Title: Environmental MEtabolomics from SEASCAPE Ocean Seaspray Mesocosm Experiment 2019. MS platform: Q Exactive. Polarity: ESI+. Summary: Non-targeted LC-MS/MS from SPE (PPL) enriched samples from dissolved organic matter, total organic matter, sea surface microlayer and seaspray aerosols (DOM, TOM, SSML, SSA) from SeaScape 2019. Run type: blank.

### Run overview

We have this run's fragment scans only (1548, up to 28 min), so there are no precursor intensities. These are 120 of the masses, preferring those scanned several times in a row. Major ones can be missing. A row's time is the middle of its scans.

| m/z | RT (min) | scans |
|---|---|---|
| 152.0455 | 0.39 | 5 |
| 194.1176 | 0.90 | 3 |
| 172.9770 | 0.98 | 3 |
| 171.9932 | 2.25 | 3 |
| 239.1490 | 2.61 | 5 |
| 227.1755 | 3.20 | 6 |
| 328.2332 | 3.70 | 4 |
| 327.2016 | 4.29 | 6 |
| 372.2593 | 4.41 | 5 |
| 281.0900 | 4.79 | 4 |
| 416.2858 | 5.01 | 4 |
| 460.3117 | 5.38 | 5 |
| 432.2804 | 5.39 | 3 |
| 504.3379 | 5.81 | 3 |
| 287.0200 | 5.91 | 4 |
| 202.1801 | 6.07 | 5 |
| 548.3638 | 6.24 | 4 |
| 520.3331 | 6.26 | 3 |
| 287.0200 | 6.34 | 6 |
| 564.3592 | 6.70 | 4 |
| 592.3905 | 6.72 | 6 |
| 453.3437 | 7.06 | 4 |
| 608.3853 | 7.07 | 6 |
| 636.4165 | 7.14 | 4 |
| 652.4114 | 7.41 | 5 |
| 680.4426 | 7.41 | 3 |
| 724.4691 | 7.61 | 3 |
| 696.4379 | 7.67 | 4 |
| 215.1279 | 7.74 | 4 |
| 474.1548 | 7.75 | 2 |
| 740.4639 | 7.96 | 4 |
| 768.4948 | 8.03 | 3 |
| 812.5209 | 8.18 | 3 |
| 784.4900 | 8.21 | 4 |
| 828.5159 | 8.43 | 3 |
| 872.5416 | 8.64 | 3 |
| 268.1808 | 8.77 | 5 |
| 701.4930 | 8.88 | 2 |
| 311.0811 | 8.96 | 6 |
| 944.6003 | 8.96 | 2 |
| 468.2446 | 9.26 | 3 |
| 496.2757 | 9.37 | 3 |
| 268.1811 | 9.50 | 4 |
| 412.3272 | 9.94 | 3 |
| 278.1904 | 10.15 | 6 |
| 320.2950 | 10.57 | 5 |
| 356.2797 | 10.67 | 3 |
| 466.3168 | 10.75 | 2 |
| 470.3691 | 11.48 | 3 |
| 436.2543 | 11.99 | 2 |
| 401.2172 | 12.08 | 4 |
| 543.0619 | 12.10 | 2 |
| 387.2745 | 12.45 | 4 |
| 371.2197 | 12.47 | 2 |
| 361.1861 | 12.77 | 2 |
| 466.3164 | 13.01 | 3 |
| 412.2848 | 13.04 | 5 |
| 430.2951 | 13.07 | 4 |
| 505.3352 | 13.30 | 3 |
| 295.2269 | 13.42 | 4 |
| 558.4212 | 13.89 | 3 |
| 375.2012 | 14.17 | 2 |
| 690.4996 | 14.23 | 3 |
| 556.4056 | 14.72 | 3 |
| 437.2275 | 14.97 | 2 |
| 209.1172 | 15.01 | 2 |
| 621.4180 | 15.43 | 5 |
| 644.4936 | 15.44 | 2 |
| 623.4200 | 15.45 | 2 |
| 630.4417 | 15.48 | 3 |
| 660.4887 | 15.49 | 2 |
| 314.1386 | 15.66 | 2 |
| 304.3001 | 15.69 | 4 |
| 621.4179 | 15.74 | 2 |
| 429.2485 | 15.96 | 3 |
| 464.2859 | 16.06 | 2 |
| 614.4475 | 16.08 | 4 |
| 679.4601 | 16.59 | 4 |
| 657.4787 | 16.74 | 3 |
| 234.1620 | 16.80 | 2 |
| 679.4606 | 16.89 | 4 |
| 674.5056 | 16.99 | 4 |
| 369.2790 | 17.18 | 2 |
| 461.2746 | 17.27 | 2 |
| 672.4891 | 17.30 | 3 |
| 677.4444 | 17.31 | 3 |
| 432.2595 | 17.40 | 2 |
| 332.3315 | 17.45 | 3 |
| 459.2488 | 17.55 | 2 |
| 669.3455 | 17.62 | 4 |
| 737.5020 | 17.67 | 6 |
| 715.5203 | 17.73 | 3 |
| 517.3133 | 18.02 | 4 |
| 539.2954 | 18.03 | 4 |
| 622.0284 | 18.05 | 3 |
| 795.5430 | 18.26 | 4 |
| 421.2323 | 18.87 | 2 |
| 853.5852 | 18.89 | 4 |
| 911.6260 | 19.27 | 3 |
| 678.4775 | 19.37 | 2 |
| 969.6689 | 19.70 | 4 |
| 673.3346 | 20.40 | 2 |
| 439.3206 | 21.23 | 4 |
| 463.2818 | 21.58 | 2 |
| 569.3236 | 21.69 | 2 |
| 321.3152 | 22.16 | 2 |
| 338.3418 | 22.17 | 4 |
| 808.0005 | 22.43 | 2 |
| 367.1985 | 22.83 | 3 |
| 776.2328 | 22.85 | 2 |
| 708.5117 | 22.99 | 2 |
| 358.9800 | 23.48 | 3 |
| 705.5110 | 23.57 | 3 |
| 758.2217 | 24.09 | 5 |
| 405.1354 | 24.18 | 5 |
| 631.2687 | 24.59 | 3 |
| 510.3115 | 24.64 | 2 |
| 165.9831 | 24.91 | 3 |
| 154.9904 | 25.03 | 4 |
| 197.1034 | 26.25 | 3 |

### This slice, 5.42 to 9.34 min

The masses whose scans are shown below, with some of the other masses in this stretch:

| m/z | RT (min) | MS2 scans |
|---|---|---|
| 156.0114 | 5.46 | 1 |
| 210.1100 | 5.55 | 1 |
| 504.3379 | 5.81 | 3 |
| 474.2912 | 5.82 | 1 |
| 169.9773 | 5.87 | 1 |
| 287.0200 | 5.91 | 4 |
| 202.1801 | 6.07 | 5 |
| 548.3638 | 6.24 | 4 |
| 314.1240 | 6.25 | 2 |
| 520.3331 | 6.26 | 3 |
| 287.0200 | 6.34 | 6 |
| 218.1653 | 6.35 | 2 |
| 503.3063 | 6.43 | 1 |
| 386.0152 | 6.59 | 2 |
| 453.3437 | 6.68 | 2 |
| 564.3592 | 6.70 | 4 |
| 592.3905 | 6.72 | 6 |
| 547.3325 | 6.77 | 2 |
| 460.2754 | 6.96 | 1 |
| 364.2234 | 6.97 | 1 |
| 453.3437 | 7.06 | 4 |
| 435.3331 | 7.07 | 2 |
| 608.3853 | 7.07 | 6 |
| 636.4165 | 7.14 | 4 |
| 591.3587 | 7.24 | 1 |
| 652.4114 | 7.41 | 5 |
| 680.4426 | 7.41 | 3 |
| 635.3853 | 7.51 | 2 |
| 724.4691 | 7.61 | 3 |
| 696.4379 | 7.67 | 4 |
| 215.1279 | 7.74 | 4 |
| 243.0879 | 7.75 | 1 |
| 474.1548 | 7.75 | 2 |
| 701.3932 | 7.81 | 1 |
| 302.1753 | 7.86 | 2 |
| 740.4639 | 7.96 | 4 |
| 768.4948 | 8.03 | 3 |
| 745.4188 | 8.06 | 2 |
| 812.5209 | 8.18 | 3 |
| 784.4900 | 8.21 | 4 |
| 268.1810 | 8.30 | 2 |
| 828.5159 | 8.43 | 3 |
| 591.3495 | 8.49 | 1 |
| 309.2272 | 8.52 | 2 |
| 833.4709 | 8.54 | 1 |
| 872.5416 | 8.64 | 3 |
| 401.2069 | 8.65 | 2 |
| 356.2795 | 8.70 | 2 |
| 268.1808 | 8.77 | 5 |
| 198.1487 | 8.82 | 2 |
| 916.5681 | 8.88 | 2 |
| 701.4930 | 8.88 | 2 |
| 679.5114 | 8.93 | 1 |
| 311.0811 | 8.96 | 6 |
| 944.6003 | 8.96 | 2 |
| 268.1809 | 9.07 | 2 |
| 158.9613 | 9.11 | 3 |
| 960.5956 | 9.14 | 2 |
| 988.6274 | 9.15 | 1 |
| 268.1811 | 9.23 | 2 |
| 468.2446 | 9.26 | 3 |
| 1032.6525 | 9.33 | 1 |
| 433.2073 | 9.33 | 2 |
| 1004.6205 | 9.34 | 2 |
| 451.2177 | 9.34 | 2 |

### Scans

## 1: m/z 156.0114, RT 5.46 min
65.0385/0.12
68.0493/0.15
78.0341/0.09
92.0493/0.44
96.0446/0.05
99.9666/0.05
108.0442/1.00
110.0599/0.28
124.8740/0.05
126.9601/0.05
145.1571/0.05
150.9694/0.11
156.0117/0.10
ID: Fragments: 108.0442 C6H6NO+, 92.0493 C6H6N+, 68.0493 C4H6N+. The ion is C6H6NO2S+. Class: Benzene and substituted derivatives.

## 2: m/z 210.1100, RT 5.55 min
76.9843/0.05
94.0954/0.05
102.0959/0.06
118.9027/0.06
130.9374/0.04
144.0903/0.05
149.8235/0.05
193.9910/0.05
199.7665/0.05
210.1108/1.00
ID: Tentative composition C9H17NNaO3+. Another ion of the same compound would help confirm this.

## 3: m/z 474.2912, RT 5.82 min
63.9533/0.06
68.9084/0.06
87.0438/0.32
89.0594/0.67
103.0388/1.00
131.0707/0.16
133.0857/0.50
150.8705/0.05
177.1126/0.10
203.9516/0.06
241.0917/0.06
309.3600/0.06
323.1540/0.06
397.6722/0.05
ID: Assigned product ions: 103.0388 C4H7O3+, 89.0594 C4H9O2+. Ion C20H44NO11+, likely [M+NH4]+ of C20H40O11; structure open.
Ranked candidates for C20H40O11 [M+NH4]+: 13% CCOC(=O)COCCOCCOCCOCCOCCOCCOCCOCCO (in silico); 6% COC(=O)CCOCCOCCOCCOCCOCCOCCOCCOCCO; 81% none of these

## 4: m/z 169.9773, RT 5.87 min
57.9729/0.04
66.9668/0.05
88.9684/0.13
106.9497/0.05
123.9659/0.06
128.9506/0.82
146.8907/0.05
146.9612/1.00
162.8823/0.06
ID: Likely inorganic or metal-containing ion.

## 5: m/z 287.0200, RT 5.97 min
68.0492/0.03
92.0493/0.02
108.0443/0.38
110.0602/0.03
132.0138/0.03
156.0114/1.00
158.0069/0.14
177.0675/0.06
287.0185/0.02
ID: Formula candidates: C12H7ClF3N2O+, score 0.26. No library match.

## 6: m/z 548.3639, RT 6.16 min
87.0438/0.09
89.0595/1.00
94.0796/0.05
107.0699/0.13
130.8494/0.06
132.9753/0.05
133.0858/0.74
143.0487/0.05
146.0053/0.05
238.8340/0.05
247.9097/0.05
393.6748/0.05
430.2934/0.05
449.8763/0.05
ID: Assigned ions: 143.0487 C10H7O+, 133.0858 C6H13O3+, 107.0699 C4H11O3+, 89.0595 C4H9O2+, 87.0438 C4H7O2+. Ion C24H54NO12+, likely [M+NH4]+ of C24H50O12; structure open.
Ranked candidates for C24H50O12 [M+NH4]+: 9% OCCOCCOCCOCCOCCOCCCCOCCOCCOCCOCCOCCO (in silico); 7% CCC(COCCOCCOCCO)(COCCOCCOCCO)COCCOCCOCCO; 3% CCOCCOCCOCCOCCOCCOCCOCCOCCOCCOCCOCCO (in silico); 81% none of these

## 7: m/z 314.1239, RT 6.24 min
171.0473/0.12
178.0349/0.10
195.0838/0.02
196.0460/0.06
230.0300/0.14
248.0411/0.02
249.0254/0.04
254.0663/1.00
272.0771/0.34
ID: Mass differences fit C3H6 to 272.0771. Formula candidates: C14H20NO7+, score 0.66; C15H24NO2S2+, score 0.09. If C14H20NO7+: fragments: 272.0771 C11H14NO7+, 254.0663 C11H12NO6+, 230.0300 C8H8NO7+, 196.0460 C5H10NO7+, 178.0349 C5H8NO6+. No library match.

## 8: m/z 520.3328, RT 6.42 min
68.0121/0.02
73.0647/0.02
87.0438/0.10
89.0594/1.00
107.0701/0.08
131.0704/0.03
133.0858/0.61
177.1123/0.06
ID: Fragments: 177.1123 C8H17O4+, 133.0858 C6H13O3+, 89.0594 C4H9O2+, 87.0438 C4H7O2+. Tentative: undecaethylene glycol (C22H46O12, [M+NH4]+), OCCOCCOCCOCCOCCOCCOCCOCCOCCOCCOCCO, or a close isomer.

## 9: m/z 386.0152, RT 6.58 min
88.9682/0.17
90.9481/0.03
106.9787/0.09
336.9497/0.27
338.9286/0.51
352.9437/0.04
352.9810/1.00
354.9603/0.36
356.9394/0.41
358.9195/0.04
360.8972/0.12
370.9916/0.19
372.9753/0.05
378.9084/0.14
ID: Likely inorganic or metal-containing ion.

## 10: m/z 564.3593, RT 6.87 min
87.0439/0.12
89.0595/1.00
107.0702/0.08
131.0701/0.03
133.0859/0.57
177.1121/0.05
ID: Fragments: 177.1121 C8H17O4+, 133.0859 C6H13O3+, 89.0595 C4H9O2+, 87.0439 C4H7O2+. Tentative: dodecaethylene glycol (C24H50O13, [M+NH4]+), OCCOCCOCCOCCOCCOCCOCCOCCOCCOCCOCCOCCO, or a close isomer.

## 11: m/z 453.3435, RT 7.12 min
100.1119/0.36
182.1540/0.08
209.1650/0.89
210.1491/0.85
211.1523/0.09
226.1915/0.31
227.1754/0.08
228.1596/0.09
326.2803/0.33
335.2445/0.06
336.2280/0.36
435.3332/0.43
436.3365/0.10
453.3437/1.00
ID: The ion is C24H45N4O4+. Class: Lactams.

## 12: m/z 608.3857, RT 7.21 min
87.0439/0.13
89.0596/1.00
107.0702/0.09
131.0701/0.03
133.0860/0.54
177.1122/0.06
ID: Peaks explained: 133.0860 C6H13O3+, 89.0596 C4H9O2+. Tentative: HO-PEG13-OH (C26H54O14, [M+NH4]+), OCCOCCOCCOCCOCCOCCOCCOCCOCCOCCOCCOCCOCCO, or a close isomer.

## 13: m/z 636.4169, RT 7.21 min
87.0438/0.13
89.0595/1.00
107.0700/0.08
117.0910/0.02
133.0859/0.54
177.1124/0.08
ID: Fragment formulas: 177.1124 C8H17O4+, 133.0859 C6H13O3+, 89.0595 C4H9O2+, 87.0438 C4H7O2+. Ion C28H62NO14+, likely [M+NH4]+ of C28H58O14; structure open.
Ranked candidates for C28H58O14 [M+NH4]+: 19% CCOCCOCCOCCOCCOCCOCCOCCOCCOCCOCCOCCOCCOCCO; 13% OCCOCCOCCOCCOCCOCCOCCCCOCCOCCOCCOCCOCCOCCO (in silico); 68% none of these

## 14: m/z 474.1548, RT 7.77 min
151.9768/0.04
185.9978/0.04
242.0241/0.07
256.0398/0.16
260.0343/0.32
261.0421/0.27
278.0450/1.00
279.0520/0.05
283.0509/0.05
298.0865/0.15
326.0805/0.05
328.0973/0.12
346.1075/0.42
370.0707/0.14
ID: Mass differences fit C6H10O4 to 328.0973. Formula candidates: C27H24NO7+, score 0.81. The first would be C27H23NO7 as [M+H]+. If C27H24NO7+: assigned product ions: 370.0707 C22H12NO5+, 346.1075 C21H16NO4+, 298.0865 C20H12NO2+. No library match.

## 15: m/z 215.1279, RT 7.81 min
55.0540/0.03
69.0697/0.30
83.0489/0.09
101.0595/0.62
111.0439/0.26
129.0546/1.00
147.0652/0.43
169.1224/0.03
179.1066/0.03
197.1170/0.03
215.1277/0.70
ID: Peaks explained: 147.0652 C6H11O4+, 129.0546 C6H9O3+, 111.0439 C6H7O2+, 101.0595 C5H9O2+, 83.0489 C5H7O+, 69.0697 C5H9+. Ion C11H19O4+, likely [M+H]+ of C11H18O4; structure open.
Ranked candidates for C11H18O4 [M+H]+: 9% 3,3-dimethyl-1,5-dioxacycloundecane-6,11-dione, CC1(C)COC(=O)CCCCC(=O)OC1; 9% 1,7-dioxacyclotridecane-8,13-dione, O=C1CCCCC(=O)OCCCCCO1; 82% none of these

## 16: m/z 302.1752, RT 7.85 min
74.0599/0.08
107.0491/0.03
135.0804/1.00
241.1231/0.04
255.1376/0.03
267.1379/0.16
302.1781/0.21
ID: Fragment formulas: 267.1379 C18H19O2+, 135.0804 C9H11O+. The ion is C18H24NO3+.

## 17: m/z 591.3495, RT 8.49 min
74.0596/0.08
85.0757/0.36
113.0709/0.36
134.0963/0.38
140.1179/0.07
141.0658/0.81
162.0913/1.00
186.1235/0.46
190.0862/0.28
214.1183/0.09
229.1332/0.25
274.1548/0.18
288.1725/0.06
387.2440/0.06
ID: Fragments with one fitting formula: 141.0658 C6H9N2O2+, 134.0963 C9H12N+, 113.0709 C5H9N2O+, 85.0757 C4H9N2+, 74.0596 C3H8NO+. Formula candidates: C29H47N6O7+, score 0.13. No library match.

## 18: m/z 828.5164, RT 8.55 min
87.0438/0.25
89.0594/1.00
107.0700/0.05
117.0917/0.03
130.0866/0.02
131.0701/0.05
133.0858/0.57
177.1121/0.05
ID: Tentatively OCCOCCOCCOCCOCCOCCOCCOCCOCCOCCOCCOCCOCCOCCOCCOCCOCCOCCO (C36H74O19, [M+NH4]+).
Ranked candidates for C36H74O19 [M+NH4]+: 69% OCCOCCOCCOCCOCCOCCOCCOCCOCCOCCOCCOCCOCCOCCOCCOCCOCCOCCO; 31% none of these

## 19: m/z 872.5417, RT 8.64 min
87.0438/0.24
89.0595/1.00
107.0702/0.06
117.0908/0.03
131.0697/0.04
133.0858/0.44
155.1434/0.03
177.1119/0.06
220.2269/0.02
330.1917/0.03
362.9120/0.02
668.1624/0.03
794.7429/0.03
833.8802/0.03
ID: Peaks explained: 177.1119 C8H17O4+, 133.0858 C6H13O3+, 107.0702 C4H11O3+, 89.0595 C4H9O2+, 87.0438 C4H7O2+. Likely OCCOCCOCCOCCOCCOCCOCCOCCOCCOCCOCCOCCOCCOCCOCCOCCOCCOCCOCCO (C38H78O20, [M+NH4]+).
Ranked candidates for C38H78O20 [M+NH4]+: 72% OCCOCCOCCOCCOCCOCCOCCOCCOCCOCCOCCOCCOCCOCCOCCOCCOCCOCCOCCO; 28% none of these

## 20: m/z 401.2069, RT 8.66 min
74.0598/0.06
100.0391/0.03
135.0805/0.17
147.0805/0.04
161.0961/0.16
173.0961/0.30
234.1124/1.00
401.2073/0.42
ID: Assigned product ions: 234.1124 C13H16NO3+, 173.0961 C12H13O+, 161.0961 C11H13O+, 135.0805 C9H11O+. Ion C22H29N2O5+, likely [M+H]+ of C22H28N2O5; structure open.
Ranked candidates for C22H28N2O5 [M+H]+: 20% CC(Cc1ccc(OCC2CNC(=O)O2)cc1)NCC(O)COc1ccccc1 (in silico); 80% none of these

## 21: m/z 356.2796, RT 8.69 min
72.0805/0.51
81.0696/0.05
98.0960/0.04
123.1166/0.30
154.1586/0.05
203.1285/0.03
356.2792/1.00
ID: Assigned product ions: 154.1586 C10H20N+, 123.1166 C9H15+, 81.0696 C6H9+, 72.0805 C4H10N+. Ion C20H38NO4+, likely [M+H]+ of C20H37NO4; structure open. Class: Fatty Acyls.
Ranked candidates for C20H37NO4 [M+H]+: 48% CN1C(C)(C)CC(OC(=O)CCCCCCCCC(=O)O)CC1(C)C; 10% CN1CCC(OC(=O)CCCCCCCCC(=O)O)C(C)(C)C1(C)C; 4% CN1CC(C)(C)C(OC(=O)CCCCCCCCC(=O)O)CC1(C)C; 38% none of these

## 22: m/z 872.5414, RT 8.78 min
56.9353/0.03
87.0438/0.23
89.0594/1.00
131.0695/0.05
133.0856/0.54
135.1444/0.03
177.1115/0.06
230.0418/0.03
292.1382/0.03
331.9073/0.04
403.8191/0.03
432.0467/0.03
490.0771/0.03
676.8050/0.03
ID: Peaks explained: 133.0856 C6H13O3+, 89.0594 C4H9O2+, 87.0438 C4H7O2+. Likely OCCOCCOCCOCCOCCOCCOCCOCCOCCOCCOCCOCCOCCOCCOCCOCCOCCOCCOCCO (C38H78O20, [M+NH4]+).
Ranked candidates for C38H78O20 [M+NH4]+: 72% OCCOCCOCCOCCOCCOCCOCCOCCOCCOCCOCCOCCOCCOCCOCCOCCOCCOCCOCCO; 28% none of these

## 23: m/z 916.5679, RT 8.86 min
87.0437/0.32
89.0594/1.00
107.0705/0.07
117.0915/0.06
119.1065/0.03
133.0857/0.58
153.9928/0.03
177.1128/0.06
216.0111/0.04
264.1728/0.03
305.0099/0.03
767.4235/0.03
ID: Fragments: 177.1128 C8H17O4+, 133.0857 C6H13O3+, 117.0915 C6H13O2+, 107.0705 C4H11O3+, 89.0594 C4H9O2+, 87.0437 C4H7O2+. Likely OCCOCCOCCOCCOCCOCCOCCOCCOCCOCCOCCOCCOCCOCCOCCOCCOCCOCCOCCOCCO (C40H82O21, [M+NH4]+).
Ranked candidates for C40H82O21 [M+NH4]+: 76% OCCOCCOCCOCCOCCOCCOCCOCCOCCOCCOCCOCCOCCOCCOCCOCCOCCOCCOCCOCCO; 24% none of these

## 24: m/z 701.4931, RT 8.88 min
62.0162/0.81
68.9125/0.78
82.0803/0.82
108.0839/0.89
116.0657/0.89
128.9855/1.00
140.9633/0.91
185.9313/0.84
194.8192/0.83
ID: The ion is C36H66N6NaO6+. Another ion of the same compound would help confirm this.

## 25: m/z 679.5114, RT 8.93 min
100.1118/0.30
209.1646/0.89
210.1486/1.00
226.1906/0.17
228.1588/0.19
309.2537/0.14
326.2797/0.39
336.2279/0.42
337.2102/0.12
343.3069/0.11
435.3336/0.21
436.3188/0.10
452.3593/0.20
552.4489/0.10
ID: Assigned ions: 435.3336 C24H43N4O3+, 336.2279 C18H30N3O3+, 326.2797 C18H36N3O2+, 210.1486 C12H20NO2+, 209.1646 C12H21N2O+, 100.1118 C6H14N+. Tentatively O=C1CCCCC(=O)NCCCCCCNC(=O)CCCCC(=O)NCCCCCCNC(=O)CCCCC(=O)NCCCCCCN1 or a related isomer (C36H66N6O6, [M+H]+). Class: Lactams.
Ranked candidates for C36H66N6O6 [M+H]+: 35% O=C1CCCCC(=O)NCCCCCCNC(=O)CCCCC(=O)NCCCCCCNC(=O)CCCCC(=O)NCCCCCCN1; 65% none of these

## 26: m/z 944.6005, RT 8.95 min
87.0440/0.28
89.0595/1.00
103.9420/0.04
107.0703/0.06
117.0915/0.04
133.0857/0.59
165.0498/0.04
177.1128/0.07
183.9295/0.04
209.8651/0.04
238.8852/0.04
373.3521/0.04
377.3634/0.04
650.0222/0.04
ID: Assigned product ions: 133.0857 C6H13O3+, 89.0595 C4H9O2+. Tentative composition C42H90NO21+.

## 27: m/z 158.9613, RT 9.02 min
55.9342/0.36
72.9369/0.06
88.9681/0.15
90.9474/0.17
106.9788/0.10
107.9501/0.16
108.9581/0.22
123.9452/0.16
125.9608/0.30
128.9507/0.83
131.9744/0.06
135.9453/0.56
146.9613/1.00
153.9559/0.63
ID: Likely salt cluster ion.

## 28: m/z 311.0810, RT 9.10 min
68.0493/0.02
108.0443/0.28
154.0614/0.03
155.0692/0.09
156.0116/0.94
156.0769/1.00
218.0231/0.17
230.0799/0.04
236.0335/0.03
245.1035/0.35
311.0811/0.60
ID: Fragment formulas: 245.1035 C12H13N4O2+, 156.0769 C6H10N3O2+, 156.0116 C6H6NO2S+, 108.0443 C6H6NO+. Sulfadimethoxine, C12H14N4O4S, [M+H]+, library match (level 2). SMILES COc1cc(NS(=O)(=O)c2ccc(N)cc2)nc(OC)n1 Regioisomers cannot be ruled out by MS2.

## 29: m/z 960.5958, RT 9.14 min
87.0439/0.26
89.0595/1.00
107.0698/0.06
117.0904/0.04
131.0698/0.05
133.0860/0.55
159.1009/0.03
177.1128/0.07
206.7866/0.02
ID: Assigned ions: 133.0860 C6H13O3+, 89.0595 C4H9O2+, 87.0439 C4H7O2+. Likely OCCOCCOCCOCCOCCOCCOCCOCCOCCOCCOCCOCCOCCOCCOCCOCCOCCOCCOCCOCCOCCO (C42H86O22, [M+NH4]+).
Ranked candidates for C42H86O22 [M+NH4]+: 76% OCCOCCOCCOCCOCCOCCOCCOCCOCCOCCOCCOCCOCCOCCOCCOCCOCCOCCOCCOCCOCCO; 24% none of these

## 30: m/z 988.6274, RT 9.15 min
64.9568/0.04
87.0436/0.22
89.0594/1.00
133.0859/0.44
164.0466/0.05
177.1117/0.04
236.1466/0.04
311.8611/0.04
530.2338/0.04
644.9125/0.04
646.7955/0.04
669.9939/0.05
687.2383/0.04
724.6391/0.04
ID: Assigned ions: 133.0859 C6H13O3+, 89.0594 C4H9O2+, 87.0436 C4H7O2+. Tentative composition C44H94NO22+.
Ranked candidates for C44H90O22 [M+NH4]+: 8% OCCOCCOCCOCCOCCOCCOCCOCCOCCOCCOCCCCOCCOCCOCCOCCOCCOCCOCCOCCOCCOCCO; 8% CCOCCOCCOCCOCCOCCOCCOCCOCCOCCOCCOCCOCCOCCOCCOCCOCCOCCOCCOCCOCCOCCO (in silico); 84% none of these

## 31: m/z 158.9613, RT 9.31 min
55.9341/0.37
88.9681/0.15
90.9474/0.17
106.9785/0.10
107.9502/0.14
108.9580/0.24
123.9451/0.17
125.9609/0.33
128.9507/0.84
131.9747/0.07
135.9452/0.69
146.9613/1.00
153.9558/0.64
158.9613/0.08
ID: Likely salt cluster ion.

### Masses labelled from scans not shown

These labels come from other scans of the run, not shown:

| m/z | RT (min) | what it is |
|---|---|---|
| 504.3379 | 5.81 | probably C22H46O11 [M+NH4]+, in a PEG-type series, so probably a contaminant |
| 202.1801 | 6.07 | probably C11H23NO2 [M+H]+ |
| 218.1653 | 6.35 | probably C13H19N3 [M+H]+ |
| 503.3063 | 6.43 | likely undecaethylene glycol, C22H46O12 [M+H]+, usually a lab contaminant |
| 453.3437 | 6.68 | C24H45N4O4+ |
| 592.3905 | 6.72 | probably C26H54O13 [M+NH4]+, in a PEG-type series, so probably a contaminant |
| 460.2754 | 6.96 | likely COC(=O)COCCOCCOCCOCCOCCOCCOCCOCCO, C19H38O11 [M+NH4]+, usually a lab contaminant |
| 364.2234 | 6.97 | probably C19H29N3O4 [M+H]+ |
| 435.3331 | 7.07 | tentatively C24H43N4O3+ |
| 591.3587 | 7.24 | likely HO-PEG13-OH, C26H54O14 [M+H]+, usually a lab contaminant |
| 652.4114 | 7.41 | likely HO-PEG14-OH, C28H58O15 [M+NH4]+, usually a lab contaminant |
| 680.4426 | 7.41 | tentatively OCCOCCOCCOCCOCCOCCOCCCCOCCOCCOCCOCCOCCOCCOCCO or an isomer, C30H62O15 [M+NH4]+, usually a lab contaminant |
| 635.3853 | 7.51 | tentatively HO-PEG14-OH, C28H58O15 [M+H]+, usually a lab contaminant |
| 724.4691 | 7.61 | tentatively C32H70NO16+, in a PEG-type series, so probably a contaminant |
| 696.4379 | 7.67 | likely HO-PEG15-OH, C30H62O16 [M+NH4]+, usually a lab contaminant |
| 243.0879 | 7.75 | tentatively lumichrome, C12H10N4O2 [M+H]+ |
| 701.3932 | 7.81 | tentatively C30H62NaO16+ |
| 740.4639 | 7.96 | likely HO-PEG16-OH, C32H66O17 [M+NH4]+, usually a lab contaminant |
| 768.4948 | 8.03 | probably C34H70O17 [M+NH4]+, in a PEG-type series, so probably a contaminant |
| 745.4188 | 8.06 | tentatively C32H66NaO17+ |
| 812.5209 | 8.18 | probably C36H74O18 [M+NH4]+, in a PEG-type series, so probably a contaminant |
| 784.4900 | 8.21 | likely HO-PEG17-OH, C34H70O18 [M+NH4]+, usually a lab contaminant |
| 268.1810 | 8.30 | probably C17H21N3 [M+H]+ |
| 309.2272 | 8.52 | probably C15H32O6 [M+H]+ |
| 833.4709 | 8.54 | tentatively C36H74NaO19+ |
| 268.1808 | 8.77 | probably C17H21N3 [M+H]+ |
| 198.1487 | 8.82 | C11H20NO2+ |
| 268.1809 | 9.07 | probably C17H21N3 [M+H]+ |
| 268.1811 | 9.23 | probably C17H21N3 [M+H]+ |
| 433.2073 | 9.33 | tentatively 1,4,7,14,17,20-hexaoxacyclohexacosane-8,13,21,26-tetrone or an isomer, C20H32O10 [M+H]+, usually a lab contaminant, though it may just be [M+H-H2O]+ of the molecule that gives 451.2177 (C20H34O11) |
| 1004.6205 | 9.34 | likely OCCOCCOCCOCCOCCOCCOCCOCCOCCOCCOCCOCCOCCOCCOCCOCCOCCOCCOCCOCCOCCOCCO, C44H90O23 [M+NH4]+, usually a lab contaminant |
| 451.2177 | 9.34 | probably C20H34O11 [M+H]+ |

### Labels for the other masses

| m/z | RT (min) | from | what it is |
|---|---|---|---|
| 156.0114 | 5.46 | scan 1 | C6H6NO2S+ |
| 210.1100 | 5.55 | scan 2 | tentatively C9H17NNaO3+ |
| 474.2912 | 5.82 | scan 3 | probably C20H40O11 [M+NH4]+ |
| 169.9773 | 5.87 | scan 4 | probably an inorganic or metal-containing ion |
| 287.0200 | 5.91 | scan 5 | unlabelled |
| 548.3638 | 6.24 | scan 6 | probably C24H50O12 [M+NH4]+, in a PEG-type series, so probably a contaminant |
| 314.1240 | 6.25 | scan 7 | unlabelled |
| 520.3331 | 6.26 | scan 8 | tentatively undecaethylene glycol or an isomer, C22H46O12 [M+NH4]+, usually a lab contaminant |
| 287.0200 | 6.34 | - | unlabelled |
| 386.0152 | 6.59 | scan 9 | probably an inorganic or metal-containing ion |
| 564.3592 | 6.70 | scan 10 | tentatively dodecaethylene glycol or an isomer, C24H50O13 [M+NH4]+, usually a lab contaminant |
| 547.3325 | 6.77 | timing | probably [M+H]+ of the molecule that gives 564.3592 (tentatively dodecaethylene glycol or an isomer), usually a lab contaminant |
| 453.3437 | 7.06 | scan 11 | C24H45N4O4+ |
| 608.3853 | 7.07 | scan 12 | tentatively HO-PEG13-OH or an isomer, C26H54O14 [M+NH4]+, usually a lab contaminant |
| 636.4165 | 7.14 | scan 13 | probably C28H58O14 [M+NH4]+, in a PEG-type series, so probably a contaminant |
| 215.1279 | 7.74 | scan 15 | probably C11H18O4 [M+H]+ |
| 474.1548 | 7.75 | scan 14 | unlabelled |
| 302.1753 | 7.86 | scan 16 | C18H24NO3+ |
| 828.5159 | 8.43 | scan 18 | tentatively OCCOCCOCCOCCOCCOCCOCCOCCOCCOCCOCCOCCOCCOCCOCCOCCOCCOCCO, C36H74O19 [M+NH4]+, usually a lab contaminant |
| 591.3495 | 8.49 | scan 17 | unlabelled |
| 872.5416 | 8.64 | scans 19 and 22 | likely OCCOCCOCCOCCOCCOCCOCCOCCOCCOCCOCCOCCOCCOCCOCCOCCOCCOCCOCCO, C38H78O20 [M+NH4]+, usually a lab contaminant |
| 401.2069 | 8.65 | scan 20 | probably C22H28N2O5 [M+H]+ |
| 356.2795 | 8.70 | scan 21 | probably C20H37NO4 [M+H]+ |
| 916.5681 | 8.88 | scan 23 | likely OCCOCCOCCOCCOCCOCCOCCOCCOCCOCCOCCOCCOCCOCCOCCOCCOCCOCCOCCOCCO, C40H82O21 [M+NH4]+, usually a lab contaminant |
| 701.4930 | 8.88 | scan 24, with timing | probably [M+Na]+ of the molecule that gives 679.5114 (C36H66N6O6), usually a lab contaminant |
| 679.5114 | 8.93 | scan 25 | tentatively O=C1CCCCC(=O)NCCCCCCNC(=O)CCCCC(=O)NCCCCCCNC(=O)CCCCC(=O)NCCCCCCN1 or an isomer, C36H66N6O6 [M+H]+, usually a lab contaminant |
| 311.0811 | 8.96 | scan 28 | putatively Sulfadimethoxine, C12H14N4O4S [M+H]+, often an added standard |
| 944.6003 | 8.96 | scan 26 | tentatively C42H90NO21+ |
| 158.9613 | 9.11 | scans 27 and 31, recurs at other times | probably a salt cluster ion (perhaps background, or a peak's tail) |
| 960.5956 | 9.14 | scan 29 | likely OCCOCCOCCOCCOCCOCCOCCOCCOCCOCCOCCOCCOCCOCCOCCOCCOCCOCCOCCOCCOCCO, C42H86O22 [M+NH4]+, usually a lab contaminant |
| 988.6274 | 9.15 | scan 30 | tentatively C44H94NO22+ |
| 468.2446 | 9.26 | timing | probably [M+NH4]+ of the molecule that gives 451.2177 (C20H34O11) |
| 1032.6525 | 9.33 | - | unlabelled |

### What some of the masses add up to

- At 6.70 min, 2 masses probably come from one molecule, tentatively dodecaethylene glycol or an isomer (C24H50O13), usually a lab contaminant: 564.3592 [M+NH4]+ and 547.3325 [M+H]+.
- At 8.93 min, 2 masses probably come from one molecule, tentatively O=C1CCCCC(=O)NCCCCCCNC(=O)CCCCC(=O)NCCCCCCNC(=O)CCCCC(=O)NCCCCCCN1 or an isomer (C36H66N6O6), usually a lab contaminant: 679.5114 [M+H]+ and 701.4930 [M+Na]+.
- At 9.34 min, 2 masses probably come from one molecule, C20H34O11: 451.2177 [M+H]+ and 468.2446 [M+NH4]+.